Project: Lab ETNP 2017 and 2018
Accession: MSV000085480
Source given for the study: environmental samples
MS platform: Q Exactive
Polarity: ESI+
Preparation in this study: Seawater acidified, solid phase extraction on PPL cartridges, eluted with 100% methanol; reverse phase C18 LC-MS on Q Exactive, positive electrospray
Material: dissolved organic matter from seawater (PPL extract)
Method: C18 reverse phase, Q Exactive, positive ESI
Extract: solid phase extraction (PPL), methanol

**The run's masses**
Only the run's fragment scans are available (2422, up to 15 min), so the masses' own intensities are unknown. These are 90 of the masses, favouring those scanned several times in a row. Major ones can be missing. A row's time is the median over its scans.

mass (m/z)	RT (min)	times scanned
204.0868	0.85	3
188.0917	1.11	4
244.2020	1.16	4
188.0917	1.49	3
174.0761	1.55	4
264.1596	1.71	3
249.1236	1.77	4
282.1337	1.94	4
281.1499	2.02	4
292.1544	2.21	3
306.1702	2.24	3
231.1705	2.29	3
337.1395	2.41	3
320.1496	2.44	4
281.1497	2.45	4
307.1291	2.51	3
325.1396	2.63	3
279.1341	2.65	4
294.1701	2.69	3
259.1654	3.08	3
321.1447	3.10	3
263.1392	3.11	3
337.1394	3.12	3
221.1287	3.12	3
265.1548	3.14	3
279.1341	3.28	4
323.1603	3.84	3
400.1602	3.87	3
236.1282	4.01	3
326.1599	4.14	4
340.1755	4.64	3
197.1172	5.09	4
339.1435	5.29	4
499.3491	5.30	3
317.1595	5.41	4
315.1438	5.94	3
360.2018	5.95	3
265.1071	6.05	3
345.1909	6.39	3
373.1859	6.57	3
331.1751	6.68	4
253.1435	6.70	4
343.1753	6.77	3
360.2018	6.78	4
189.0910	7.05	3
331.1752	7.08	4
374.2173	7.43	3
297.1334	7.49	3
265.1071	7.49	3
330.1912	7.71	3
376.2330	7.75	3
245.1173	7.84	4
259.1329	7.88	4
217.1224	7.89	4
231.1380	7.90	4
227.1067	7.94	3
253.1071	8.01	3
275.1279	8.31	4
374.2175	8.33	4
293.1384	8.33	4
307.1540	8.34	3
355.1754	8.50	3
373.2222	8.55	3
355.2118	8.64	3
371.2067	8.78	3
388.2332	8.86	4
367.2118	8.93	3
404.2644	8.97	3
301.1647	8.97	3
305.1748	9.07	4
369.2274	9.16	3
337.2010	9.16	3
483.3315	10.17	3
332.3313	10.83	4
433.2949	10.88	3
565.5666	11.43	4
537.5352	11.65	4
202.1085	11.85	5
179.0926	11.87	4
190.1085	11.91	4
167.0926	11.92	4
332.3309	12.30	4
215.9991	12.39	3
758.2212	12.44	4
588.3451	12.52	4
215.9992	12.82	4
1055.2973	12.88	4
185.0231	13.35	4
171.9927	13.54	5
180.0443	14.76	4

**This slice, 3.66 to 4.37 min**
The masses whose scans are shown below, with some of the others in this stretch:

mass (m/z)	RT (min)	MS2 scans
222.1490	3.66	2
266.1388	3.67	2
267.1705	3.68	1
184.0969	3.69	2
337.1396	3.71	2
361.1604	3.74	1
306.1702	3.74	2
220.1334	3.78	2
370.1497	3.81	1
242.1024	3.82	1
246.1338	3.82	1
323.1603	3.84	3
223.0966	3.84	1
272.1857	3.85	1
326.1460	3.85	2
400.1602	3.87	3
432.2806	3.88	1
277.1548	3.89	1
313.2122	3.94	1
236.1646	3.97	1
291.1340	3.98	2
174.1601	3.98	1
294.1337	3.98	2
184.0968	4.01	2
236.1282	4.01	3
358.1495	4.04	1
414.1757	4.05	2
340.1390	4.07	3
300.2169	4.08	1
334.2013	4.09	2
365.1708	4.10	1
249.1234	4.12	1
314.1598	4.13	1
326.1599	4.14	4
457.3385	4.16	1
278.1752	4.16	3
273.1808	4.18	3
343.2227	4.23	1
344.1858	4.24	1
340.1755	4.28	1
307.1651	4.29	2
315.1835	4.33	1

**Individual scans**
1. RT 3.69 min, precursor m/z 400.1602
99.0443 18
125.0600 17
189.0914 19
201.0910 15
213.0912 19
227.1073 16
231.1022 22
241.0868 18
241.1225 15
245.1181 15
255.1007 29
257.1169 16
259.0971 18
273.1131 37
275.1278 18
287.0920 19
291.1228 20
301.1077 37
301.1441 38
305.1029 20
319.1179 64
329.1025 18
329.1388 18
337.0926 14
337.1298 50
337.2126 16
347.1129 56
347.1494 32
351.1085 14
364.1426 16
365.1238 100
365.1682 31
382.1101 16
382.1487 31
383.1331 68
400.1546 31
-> Composition C18H26NO9+; not identified further.
Peak formulas, by exact mass:
99.0443 C5H7O2+
125.0600 C7H9O2+
189.0914 C12H13O2+
201.0910 C13H13O2+
213.0912 C14H13O2+
227.1073 C15H15O2+
231.1022 C14H15O3+
241.0868 C15H13O3+
241.1225 C16H17O2+
245.1181 C15H17O3+
255.1007 C16H15O3+
257.1169 C16H17O3+
259.0971 C15H15O4+
273.1131 C16H17O4+
275.1278 C16H19O4+
287.0920 C16H15O5+
291.1228 C16H19O5+
301.1077 C17H17O5+
305.1029 C16H17O6+
319.1179 C17H19O6+
329.1025 C18H17O6+
337.0926 C16H17O8+
347.1129 C18H19O7+ (loss of 2 H2O + NH3)
351.1085 C17H19O8+
365.1238 C18H21O8+ (loss of H2O + NH3)
382.1487 C18H24NO8+ (loss of H2O)
383.1331 C18H23O9+ (loss of NH3)

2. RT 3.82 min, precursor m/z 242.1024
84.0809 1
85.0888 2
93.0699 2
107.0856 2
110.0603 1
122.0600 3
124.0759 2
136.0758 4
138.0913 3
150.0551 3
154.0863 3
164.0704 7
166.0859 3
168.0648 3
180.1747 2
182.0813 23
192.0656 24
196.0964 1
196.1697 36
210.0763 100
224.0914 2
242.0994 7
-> C11H16NO5+; most likely C11H15NO5 as [M+H]+. No structure assigned.
Peak formulas, by exact mass:
164.0704 C9H10NO2+ (loss of C2H6O3)
182.0813 C9H12NO3+ (loss of C2H4O2)
192.0656 C10H10NO3+
210.0763 C10H12NO4+ (loss of CH4O)

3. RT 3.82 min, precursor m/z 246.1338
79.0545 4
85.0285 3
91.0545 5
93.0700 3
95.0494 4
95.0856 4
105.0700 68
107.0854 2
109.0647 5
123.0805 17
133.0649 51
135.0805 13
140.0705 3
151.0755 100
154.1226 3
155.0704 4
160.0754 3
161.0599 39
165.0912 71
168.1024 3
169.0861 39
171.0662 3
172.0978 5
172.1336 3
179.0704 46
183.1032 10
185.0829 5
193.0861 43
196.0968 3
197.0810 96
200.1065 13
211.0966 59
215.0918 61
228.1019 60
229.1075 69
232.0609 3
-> Composition C11H20NO5+; not identified further.
Peak formulas, by exact mass:
91.0545 C7H7+
105.0700 C8H9+
109.0647 C7H9O+
123.0805 C8H11O+
133.0649 C9H9O+
135.0805 C9H11O+
151.0755 C9H11O2+
161.0599 C10H9O2+
165.0912 C10H13O2+
169.0861 C9H13O3+ (loss of C2H7NO2)
172.0978 C8H14NO3+ (loss of C3H6O2)
179.0704 C10H11O3+
193.0861 C11H13O3+ (loss of 2 H2O + NH3)
197.0810 C10H13O4+
211.0966 C11H15O4+ (loss of H2O + NH3)
215.0918 C10H15O5+ (loss of CH5N)
229.1075 C11H17O5+ (loss of NH3)

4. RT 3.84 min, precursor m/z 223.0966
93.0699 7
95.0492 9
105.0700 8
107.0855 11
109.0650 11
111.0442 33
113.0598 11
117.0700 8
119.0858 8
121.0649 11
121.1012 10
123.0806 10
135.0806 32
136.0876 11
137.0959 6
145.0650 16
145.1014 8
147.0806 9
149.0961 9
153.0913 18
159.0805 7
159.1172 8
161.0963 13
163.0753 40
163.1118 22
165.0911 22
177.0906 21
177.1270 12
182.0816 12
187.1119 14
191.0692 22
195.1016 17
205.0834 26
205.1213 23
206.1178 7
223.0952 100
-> C12H15O4+; most likely C12H14O4 as [M+H]+. No structure assigned.
Peak formulas, by exact mass:
93.0699 C7H9+
95.0492 C6H7O+
105.0700 C8H9+
107.0855 C8H11+
109.0650 C7H9O+
111.0442 C6H7O2+
113.0598 C6H9O2+
117.0700 C9H9+
119.0858 C9H11+
121.0649 C8H9O+
121.1012 C9H13+
123.0806 C8H11O+
135.0806 C9H11O+ (loss of C3H4O3)
136.0876 C9H12O+•
137.0959 C9H13O+ (loss of C3H2O3)
145.0650 C10H9O+ (loss of C2H6O3)
145.1014 C11H13+ (loss of CH2O4)
147.0806 C10H11O+ (loss of C2H4O3)
149.0961 C10H13O+ (loss of C2H2O3)
153.0913 C9H13O2+ (loss of C3H2O2)
159.0805 C11H11O+ (loss of CH2O2 + H2O)
161.0963 C11H13O+ (loss of CH2O3)
163.0753 C10H11O2+ (loss of C2H4O2)
165.0911 C10H13O2+ (loss of C2H2O2)
177.0906 C11H13O2+ (loss of CH2O2)
195.1016 C11H15O3+ (loss of CO)
223.0952 C12H15O4+ precursor

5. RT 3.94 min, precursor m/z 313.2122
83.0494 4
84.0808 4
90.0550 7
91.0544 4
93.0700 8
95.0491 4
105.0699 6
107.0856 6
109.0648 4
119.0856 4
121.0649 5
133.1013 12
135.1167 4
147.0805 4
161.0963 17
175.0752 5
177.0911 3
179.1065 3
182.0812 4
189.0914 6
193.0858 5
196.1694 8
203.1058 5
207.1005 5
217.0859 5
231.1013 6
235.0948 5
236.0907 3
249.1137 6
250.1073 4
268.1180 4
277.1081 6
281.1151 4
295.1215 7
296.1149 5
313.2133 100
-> Ion formula probably C16H29N2O4+.
Peak formulas, by exact mass:
83.0494 C5H7O+
84.0808 C5H10N+
90.0550 C3H8NO2+
91.0544 C7H7+
93.0700 C7H9+
95.0491 C6H7O+
105.0699 C8H9+
107.0856 C8H11+
109.0648 C7H9O+
119.0856 C9H11+
121.0649 C8H9O+
133.1013 C10H13+
135.1167 C10H15+
147.0805 C10H11O+
161.0963 C11H13O+
179.1065 C11H15O2+
182.0812 C9H12NO3+
196.1694 C12H22NO+
203.1058 C13H15O2+
313.2133 C16H29N2O4+ precursor

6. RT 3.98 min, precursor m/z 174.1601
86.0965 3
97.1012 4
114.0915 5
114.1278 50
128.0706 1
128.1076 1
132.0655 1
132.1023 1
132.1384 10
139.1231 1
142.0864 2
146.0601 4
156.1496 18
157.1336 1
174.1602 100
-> C8H20N3O+; most likely C8H19N3O as [M+H]+. No structure assigned.
Possible structures for C8H19N3O [M+H]+ (probability):
2-(6-hydroxyheptyl)guanidine, CC(O)CCCCCN=C(N)N 9%
2-(3-hydroxyheptyl)guanidine, CCCCC(O)CCN=C(N)N 8%
not listed 83%
Peak formulas, by exact mass:
86.0965 C5H12N+ (loss of C3H8N2O)
97.1012 C7H13+ (loss of CH7N3O)
114.0915 C6H12NO+ (loss of C2H8N2)
114.1278 C7H16N+ (loss of CH4N2O)
132.1384 C7H18NO+ (loss of CH2N2)
156.1496 C8H18N3+ (loss of H2O)
174.1602 C8H20N3O+ precursor

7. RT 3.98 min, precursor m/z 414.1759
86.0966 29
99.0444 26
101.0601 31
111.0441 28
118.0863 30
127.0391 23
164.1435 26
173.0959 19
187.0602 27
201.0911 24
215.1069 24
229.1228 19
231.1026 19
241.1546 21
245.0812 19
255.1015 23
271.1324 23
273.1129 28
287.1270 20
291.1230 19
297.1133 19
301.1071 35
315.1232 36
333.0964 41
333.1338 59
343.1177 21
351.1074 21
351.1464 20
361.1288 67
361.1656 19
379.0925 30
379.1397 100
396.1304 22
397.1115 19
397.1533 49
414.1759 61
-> Composition C19H28NO9+; not identified further.
Peak formulas, by exact mass:
99.0444 C5H7O2+
101.0601 C5H9O2+
111.0441 C6H7O2+
127.0391 C6H7O3+
164.1435 C11H18N+
173.0959 C12H13O+
187.0602 C8H11O5+
201.0911 C13H13O2+
215.1069 C14H15O2+
229.1228 C15H17O2+
231.1026 C14H15O3+
255.1015 C16H15O3+
271.1324 C17H19O3+
273.1129 C16H17O4+
287.1270 C17H19O4+
291.1230 C16H19O5+
301.1071 C17H17O5+
315.1232 C18H19O5+
333.0964 C17H17O7+
333.1338 C18H21O6+
343.1177 C19H19O6+
351.1074 C17H19O8+
361.1288 C19H21O7+ (loss of 2 H2O + NH3)
379.1397 C19H23O8+ (loss of H2O + NH3)
414.1759 C19H28NO9+ precursor

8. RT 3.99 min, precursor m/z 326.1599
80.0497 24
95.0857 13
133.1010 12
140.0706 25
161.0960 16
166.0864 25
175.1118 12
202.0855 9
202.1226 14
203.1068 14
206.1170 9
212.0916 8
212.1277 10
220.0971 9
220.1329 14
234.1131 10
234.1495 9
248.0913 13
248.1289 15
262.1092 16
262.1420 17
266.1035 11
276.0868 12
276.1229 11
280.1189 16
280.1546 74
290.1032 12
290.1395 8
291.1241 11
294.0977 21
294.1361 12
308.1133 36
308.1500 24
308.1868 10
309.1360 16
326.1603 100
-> C16H24NO6+; most likely C16H23NO6 as [M+H]+. No structure assigned.
Peak formulas, by exact mass:
80.0497 C5H6N+
95.0857 C7H11+
133.1010 C10H13+
140.0706 C7H10NO2+
161.0960 C11H13O+
166.0864 C9H12NO2+
175.1118 C12H15O+
202.1226 C13H16NO+
203.1068 C13H15O2+
206.1170 C12H16NO2+
212.0916 C10H14NO4+
212.1277 C11H18NO3+
220.0971 C12H14NO3+
220.1329 C13H18NO2+
234.1131 C13H16NO3+ (loss of C3H8O3)
234.1495 C14H20NO2+ (loss of C2H4O4)
248.0913 C13H14NO4+
248.1289 C14H18NO3+ (loss of C2H6O3)
276.1229 C15H18NO4+
280.1189 C14H18NO5+ (loss of C2H6O)
280.1546 C15H22NO4+ (loss of CH2O2)
290.1395 C16H20NO4+ (loss of 2 H2O)
308.1500 C16H22NO5+ (loss of H2O)
326.1603 C16H24NO6+ precursor

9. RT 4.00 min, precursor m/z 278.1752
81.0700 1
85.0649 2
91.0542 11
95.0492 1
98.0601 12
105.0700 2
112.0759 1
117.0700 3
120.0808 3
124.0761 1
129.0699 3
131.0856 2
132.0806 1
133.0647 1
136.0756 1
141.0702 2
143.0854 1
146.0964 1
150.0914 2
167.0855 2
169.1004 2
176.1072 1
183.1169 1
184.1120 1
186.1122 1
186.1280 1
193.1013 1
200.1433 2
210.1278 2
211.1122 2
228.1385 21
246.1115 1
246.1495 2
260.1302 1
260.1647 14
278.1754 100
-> C16H24NO3+; most likely C16H23NO3 as [M+H]+. No structure assigned.
Peak formulas, by exact mass:
85.0649 C5H9O+
91.0542 C7H7+
98.0601 C5H8NO+
105.0700 C8H9+
112.0759 C6H10NO+
117.0700 C9H9+
120.0808 C8H10N+
129.0699 C10H9+
131.0856 C10H11+
133.0647 C9H9O+
136.0756 C8H10NO+
141.0702 C11H9+
150.0914 C9H12NO+
167.0855 C13H11+
169.1004 C13H13+
183.1169 C14H15+
184.1120 C13H14N+
193.1013 C15H13+
200.1433 C14H18N+ (loss of C2H6O3)
210.1278 C15H16N+
211.1122 C15H15O+
228.1385 C15H18NO+
246.1495 C15H20NO2+ (loss of CH4O)
260.1647 C16H22NO2+ (loss of H2O)
278.1754 C16H24NO3+ precursor

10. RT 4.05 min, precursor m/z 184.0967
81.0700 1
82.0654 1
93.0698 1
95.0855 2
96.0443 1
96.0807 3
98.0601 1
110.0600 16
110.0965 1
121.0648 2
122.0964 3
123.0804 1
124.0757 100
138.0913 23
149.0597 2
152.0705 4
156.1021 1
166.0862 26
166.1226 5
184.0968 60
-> Composition C9H14NO3+; not identified further.
Peak formulas, by exact mass:
110.0600 C6H8NO+ (loss of C3H6O2)
124.0757 C7H10NO+ (loss of C2H4O2)
138.0913 C8H12NO+ (loss of CH2O2)
166.0862 C9H12NO2+ (loss of H2O)
184.0968 C9H14NO3+ precursor

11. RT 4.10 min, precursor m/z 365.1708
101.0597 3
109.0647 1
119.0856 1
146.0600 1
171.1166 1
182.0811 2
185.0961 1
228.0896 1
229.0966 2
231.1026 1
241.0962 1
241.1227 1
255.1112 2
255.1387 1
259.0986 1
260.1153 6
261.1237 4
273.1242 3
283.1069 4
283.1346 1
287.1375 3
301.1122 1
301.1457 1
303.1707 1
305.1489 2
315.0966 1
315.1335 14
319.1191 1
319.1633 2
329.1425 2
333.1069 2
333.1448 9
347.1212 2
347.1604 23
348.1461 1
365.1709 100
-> C18H25N2O6+; most likely C18H24N2O6 as [M+H]+. No structure assigned.
Peak formulas, by exact mass:
101.0597 C5H9O2+
146.0600 C9H8NO+
171.1166 C13H15+
182.0811 C9H12NO3+
185.0961 C13H13O+
229.0966 C13H13N2O2+
231.1026 C14H15O3+
241.1227 C16H17O2+
255.1112 C12H17NO5+•
255.1387 C17H19O2+
260.1153 C14H16N2O3+•
261.1237 C14H17N2O3+
273.1242 C15H17N2O3+ (loss of C3H8O3)
283.1069 C16H15N2O3+
303.1707 C17H23N2O3+ (loss of CH2O3)
305.1489 C16H21N2O4+ (loss of C2H4O2)
315.1335 C17H19N2O4+
333.1448 C17H21N2O5+ (loss of CH4O)
347.1604 C18H23N2O5+ (loss of H2O)
365.1709 C18H25N2O6+ precursor

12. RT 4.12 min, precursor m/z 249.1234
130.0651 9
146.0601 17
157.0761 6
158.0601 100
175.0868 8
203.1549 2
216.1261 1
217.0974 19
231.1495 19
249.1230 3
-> Composition C13H17N2O3+; not identified further.
Peak formulas, by exact mass:
130.0651 C9H8N+
146.0601 C9H8NO+
157.0761 C10H9N2+ (loss of C3H8O3)
158.0601 C10H8NO+ (loss of C3H9NO2)
175.0868 C10H11N2O+ (loss of C3H6O2)
217.0974 C12H13N2O2+ (loss of CH4O)
249.1230 C13H17N2O3+ precursor

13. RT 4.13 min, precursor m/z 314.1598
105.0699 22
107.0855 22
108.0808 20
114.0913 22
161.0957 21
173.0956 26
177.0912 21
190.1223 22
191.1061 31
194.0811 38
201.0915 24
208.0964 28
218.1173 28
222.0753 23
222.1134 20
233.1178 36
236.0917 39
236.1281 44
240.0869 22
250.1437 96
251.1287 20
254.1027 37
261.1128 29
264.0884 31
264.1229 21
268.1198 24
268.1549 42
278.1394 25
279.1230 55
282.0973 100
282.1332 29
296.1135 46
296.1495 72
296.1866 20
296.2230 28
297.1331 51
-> Ion formula probably C15H24NO6+.
Peak formulas, by exact mass:
105.0699 C8H9+
107.0855 C8H11+
108.0808 C7H10N+
114.0913 C6H12NO+
161.0957 C11H13O+
173.0956 C12H13O+
177.0912 C11H13O2+
190.1223 C12H16NO+
191.1061 C12H15O2+
194.0811 C10H12NO3+
201.0915 C13H13O2+
208.0964 C11H14NO3+
218.1173 C13H16NO2+
222.1134 C12H16NO3+ (loss of C3H8O3)
233.1178 C14H17O3+
236.0917 C12H14NO4+
236.1281 C13H18NO3+ (loss of C2H6O3)
240.0869 C11H14NO5+ (loss of C4H10O)
250.1437 C14H20NO3+ (loss of CH2O2 + H2O)
251.1287 C14H19O4+ (loss of CH5NO2)
254.1027 C12H16NO5+ (loss of C3H8O)
261.1128 C15H17O4+ (loss of 2 H2O + NH3)
264.1229 C14H18NO4+
268.1549 C14H22NO4+ (loss of CH2O2)
278.1394 C15H20NO4+ (loss of 2 H2O)
279.1230 C15H19O5+ (loss of H2O + NH3)
282.1332 C14H20NO5+ (loss of CH4O)
296.1495 C15H22NO5+ (loss of H2O)
297.1331 C15H21O6+ (loss of NH3)

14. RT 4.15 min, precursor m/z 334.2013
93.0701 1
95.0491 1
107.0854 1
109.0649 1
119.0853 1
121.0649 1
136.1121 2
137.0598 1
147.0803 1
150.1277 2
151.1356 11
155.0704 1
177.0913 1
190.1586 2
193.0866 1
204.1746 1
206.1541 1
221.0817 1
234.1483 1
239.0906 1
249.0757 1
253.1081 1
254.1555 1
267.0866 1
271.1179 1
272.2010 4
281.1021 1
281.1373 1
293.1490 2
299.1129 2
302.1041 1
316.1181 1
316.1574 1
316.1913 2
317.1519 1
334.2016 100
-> Composition C19H28NO4+; not identified further.
Peak formulas, by exact mass:
93.0701 C7H9+
95.0491 C6H7O+
107.0854 C8H11+
109.0649 C7H9O+
119.0853 C9H11+
121.0649 C8H9O+
136.1121 C9H14N+
137.0598 C8H9O2+
147.0803 C10H11O+
150.1277 C10H16N+
155.0704 C8H11O3+
177.0913 C11H13O2+
190.1586 C13H20N+
193.0866 C11H13O3+
204.1746 C14H22N+
206.1541 C13H20NO+
221.0817 C12H13O4+
234.1483 C14H20NO2+
272.2010 C18H26NO+ (loss of CH2O3)
316.1913 C19H26NO3+ (loss of H2O)
334.2016 C19H28NO4+ precursor

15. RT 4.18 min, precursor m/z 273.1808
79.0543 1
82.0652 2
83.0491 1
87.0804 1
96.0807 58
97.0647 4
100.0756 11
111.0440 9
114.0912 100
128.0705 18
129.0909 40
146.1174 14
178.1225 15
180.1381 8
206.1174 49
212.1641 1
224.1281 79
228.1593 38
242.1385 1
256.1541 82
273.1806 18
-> Composition C13H25N2O4+; not identified further. Likely class: Fatty Acyls.
Peak formulas, by exact mass:
96.0807 C6H10N+
100.0756 C5H10NO+
111.0440 C6H7O2+
114.0912 C6H12NO+
128.0705 C6H10NO2+
129.0909 C7H13O2+
146.1174 C7H16NO2+
178.1225 C11H16NO+
180.1381 C11H18NO+ (loss of C2H7NO3)
206.1174 C12H16NO2+
224.1281 C12H18NO3+
228.1593 C12H22NO3+ (loss of CH3NO)
256.1541 C13H22NO4+ (loss of NH3)
273.1806 C13H25N2O4+ precursor

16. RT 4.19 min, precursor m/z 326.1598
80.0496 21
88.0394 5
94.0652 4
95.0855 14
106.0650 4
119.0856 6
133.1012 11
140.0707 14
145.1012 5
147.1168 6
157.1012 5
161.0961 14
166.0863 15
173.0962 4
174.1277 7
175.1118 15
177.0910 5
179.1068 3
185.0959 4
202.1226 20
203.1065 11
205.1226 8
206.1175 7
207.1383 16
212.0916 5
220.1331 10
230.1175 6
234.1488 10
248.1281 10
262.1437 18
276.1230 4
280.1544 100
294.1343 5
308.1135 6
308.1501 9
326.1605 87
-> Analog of 3-Pyrrolidineacetic acid, 2-carboxy-4-[(1Z,3E,5R)-5-carboxy-1-methyl-1,3-hexadien-1-yl]-, (2S,3S,4S)- (CC(=CC=CC(C)C(=O)O)C1CNC(C(=O)O)C1CC(=O)O); mass difference +14.0157, +CH2. Formula C16H23NO6, [M+H]+. Probably one more CH2 (methylated form or homolog); the site is not known. The scaffold is a hypothesis.
Peak formulas, by exact mass:
80.0496 C5H6N+
88.0394 C3H6NO2+
94.0652 C6H8N+
95.0855 C7H11+
106.0650 C7H8N+
119.0856 C9H11+
133.1012 C10H13+
140.0707 C7H10NO2+
145.1012 C11H13+
147.1168 C11H15+
157.1012 C12H13+
161.0961 C11H13O+
166.0863 C9H12NO2+
173.0962 C12H13O+
174.1277 C12H16N+
175.1118 C12H15O+
177.0910 C11H13O2+
179.1068 C11H15O2+
185.0959 C13H13O+
202.1226 C13H16NO+
203.1065 C13H15O2+
205.1226 C13H17O2+
206.1175 C12H16NO2+
207.1383 C13H19O2+
212.0916 C10H14NO4+
220.1331 C13H18NO2+
230.1175 C14H16NO2+
234.1488 C14H20NO2+ (loss of C2H4O4)
248.1281 C14H18NO3+ (loss of C2H6O3)
262.1437 C15H20NO3+ (loss of CH2O2 + H2O)
276.1230 C15H18NO4+
280.1544 C15H22NO4+ (loss of CH2O2)
294.1343 C15H20NO5+ (loss of CH4O)
308.1501 C16H22NO5+ (loss of H2O)
326.1605 C16H24NO6+ precursor

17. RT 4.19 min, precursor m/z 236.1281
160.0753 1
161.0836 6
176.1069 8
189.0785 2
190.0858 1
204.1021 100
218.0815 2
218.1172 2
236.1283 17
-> Composition C13H18NO3+; not identified further.
Peak formulas, by exact mass:
176.1069 C11H14NO+ (loss of C2H4O2)
204.1021 C12H14NO2+ (loss of CH4O)
236.1283 C13H18NO3+ precursor

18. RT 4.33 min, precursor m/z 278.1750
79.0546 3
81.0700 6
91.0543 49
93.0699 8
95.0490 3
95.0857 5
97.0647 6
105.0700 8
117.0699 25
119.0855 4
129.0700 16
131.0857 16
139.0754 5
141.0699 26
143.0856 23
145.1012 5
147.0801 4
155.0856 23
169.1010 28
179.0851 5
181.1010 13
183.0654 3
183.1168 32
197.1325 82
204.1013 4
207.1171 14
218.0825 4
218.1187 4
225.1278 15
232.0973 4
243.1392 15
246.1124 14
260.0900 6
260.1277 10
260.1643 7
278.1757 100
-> C16H24NO3+; most likely C16H20O3 as [M+NH4]+. No structure assigned.
Peak formulas, by exact mass:
79.0546 C6H7+
81.0700 C6H9+
91.0543 C7H7+
93.0699 C7H9+
95.0490 C6H7O+
95.0857 C7H11+
97.0647 C6H9O+
105.0700 C8H9+
117.0699 C9H9+
119.0855 C9H11+
129.0700 C10H9+
131.0857 C10H11+
139.0754 C8H11O2+
141.0699 C11H9+
143.0856 C11H11+
145.1012 C11H13+
147.0801 C10H11O+
169.1010 C13H13+
179.0851 C14H11+
181.1010 C14H13+
183.1168 C14H15+
197.1325 C15H17+
204.1013 C12H14NO2+ (loss of C4H10O)
207.1171 C16H15+
225.1278 C16H17O+ (loss of 2 H2O + NH3)
260.1643 C16H22NO2+ (loss of H2O)
278.1757 C16H24NO3+ precursor

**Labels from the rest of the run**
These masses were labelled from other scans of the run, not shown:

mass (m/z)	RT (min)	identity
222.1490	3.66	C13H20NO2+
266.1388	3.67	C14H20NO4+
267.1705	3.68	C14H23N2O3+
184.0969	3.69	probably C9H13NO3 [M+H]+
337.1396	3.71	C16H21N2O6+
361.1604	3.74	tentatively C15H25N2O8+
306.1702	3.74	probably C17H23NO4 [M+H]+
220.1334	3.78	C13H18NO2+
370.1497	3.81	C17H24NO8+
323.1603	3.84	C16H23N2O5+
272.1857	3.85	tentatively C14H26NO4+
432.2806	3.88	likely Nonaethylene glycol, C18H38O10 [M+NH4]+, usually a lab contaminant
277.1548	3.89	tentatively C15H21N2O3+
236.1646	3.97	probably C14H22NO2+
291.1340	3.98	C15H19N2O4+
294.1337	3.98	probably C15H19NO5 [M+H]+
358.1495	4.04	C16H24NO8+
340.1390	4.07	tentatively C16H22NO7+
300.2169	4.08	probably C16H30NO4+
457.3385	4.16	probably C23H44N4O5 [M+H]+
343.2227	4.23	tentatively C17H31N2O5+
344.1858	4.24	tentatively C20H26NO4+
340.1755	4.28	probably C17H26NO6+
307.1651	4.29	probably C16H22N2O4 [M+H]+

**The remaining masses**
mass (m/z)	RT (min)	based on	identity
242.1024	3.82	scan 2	probably C11H15NO5 [M+H]+
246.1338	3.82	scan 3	C11H20NO5+
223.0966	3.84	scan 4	probably C12H14O4 [M+H]+
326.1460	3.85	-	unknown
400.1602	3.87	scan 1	C18H26NO9+
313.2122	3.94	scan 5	tentatively C16H29N2O4+
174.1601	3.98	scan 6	probably C8H19N3O [M+H]+
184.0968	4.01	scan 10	C9H14NO3+
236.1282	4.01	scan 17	C13H18NO3+
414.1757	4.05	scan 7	C19H28NO9+
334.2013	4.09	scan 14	C19H28NO4+
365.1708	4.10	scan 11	probably C18H24N2O6 [M+H]+
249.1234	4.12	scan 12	C13H17N2O3+
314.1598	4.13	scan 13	tentatively C15H24NO6+
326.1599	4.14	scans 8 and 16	probably C16H23NO6 [M+H]+
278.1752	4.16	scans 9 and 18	probably C16H23NO3 [M+H]+
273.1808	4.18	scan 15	C13H25N2O4+
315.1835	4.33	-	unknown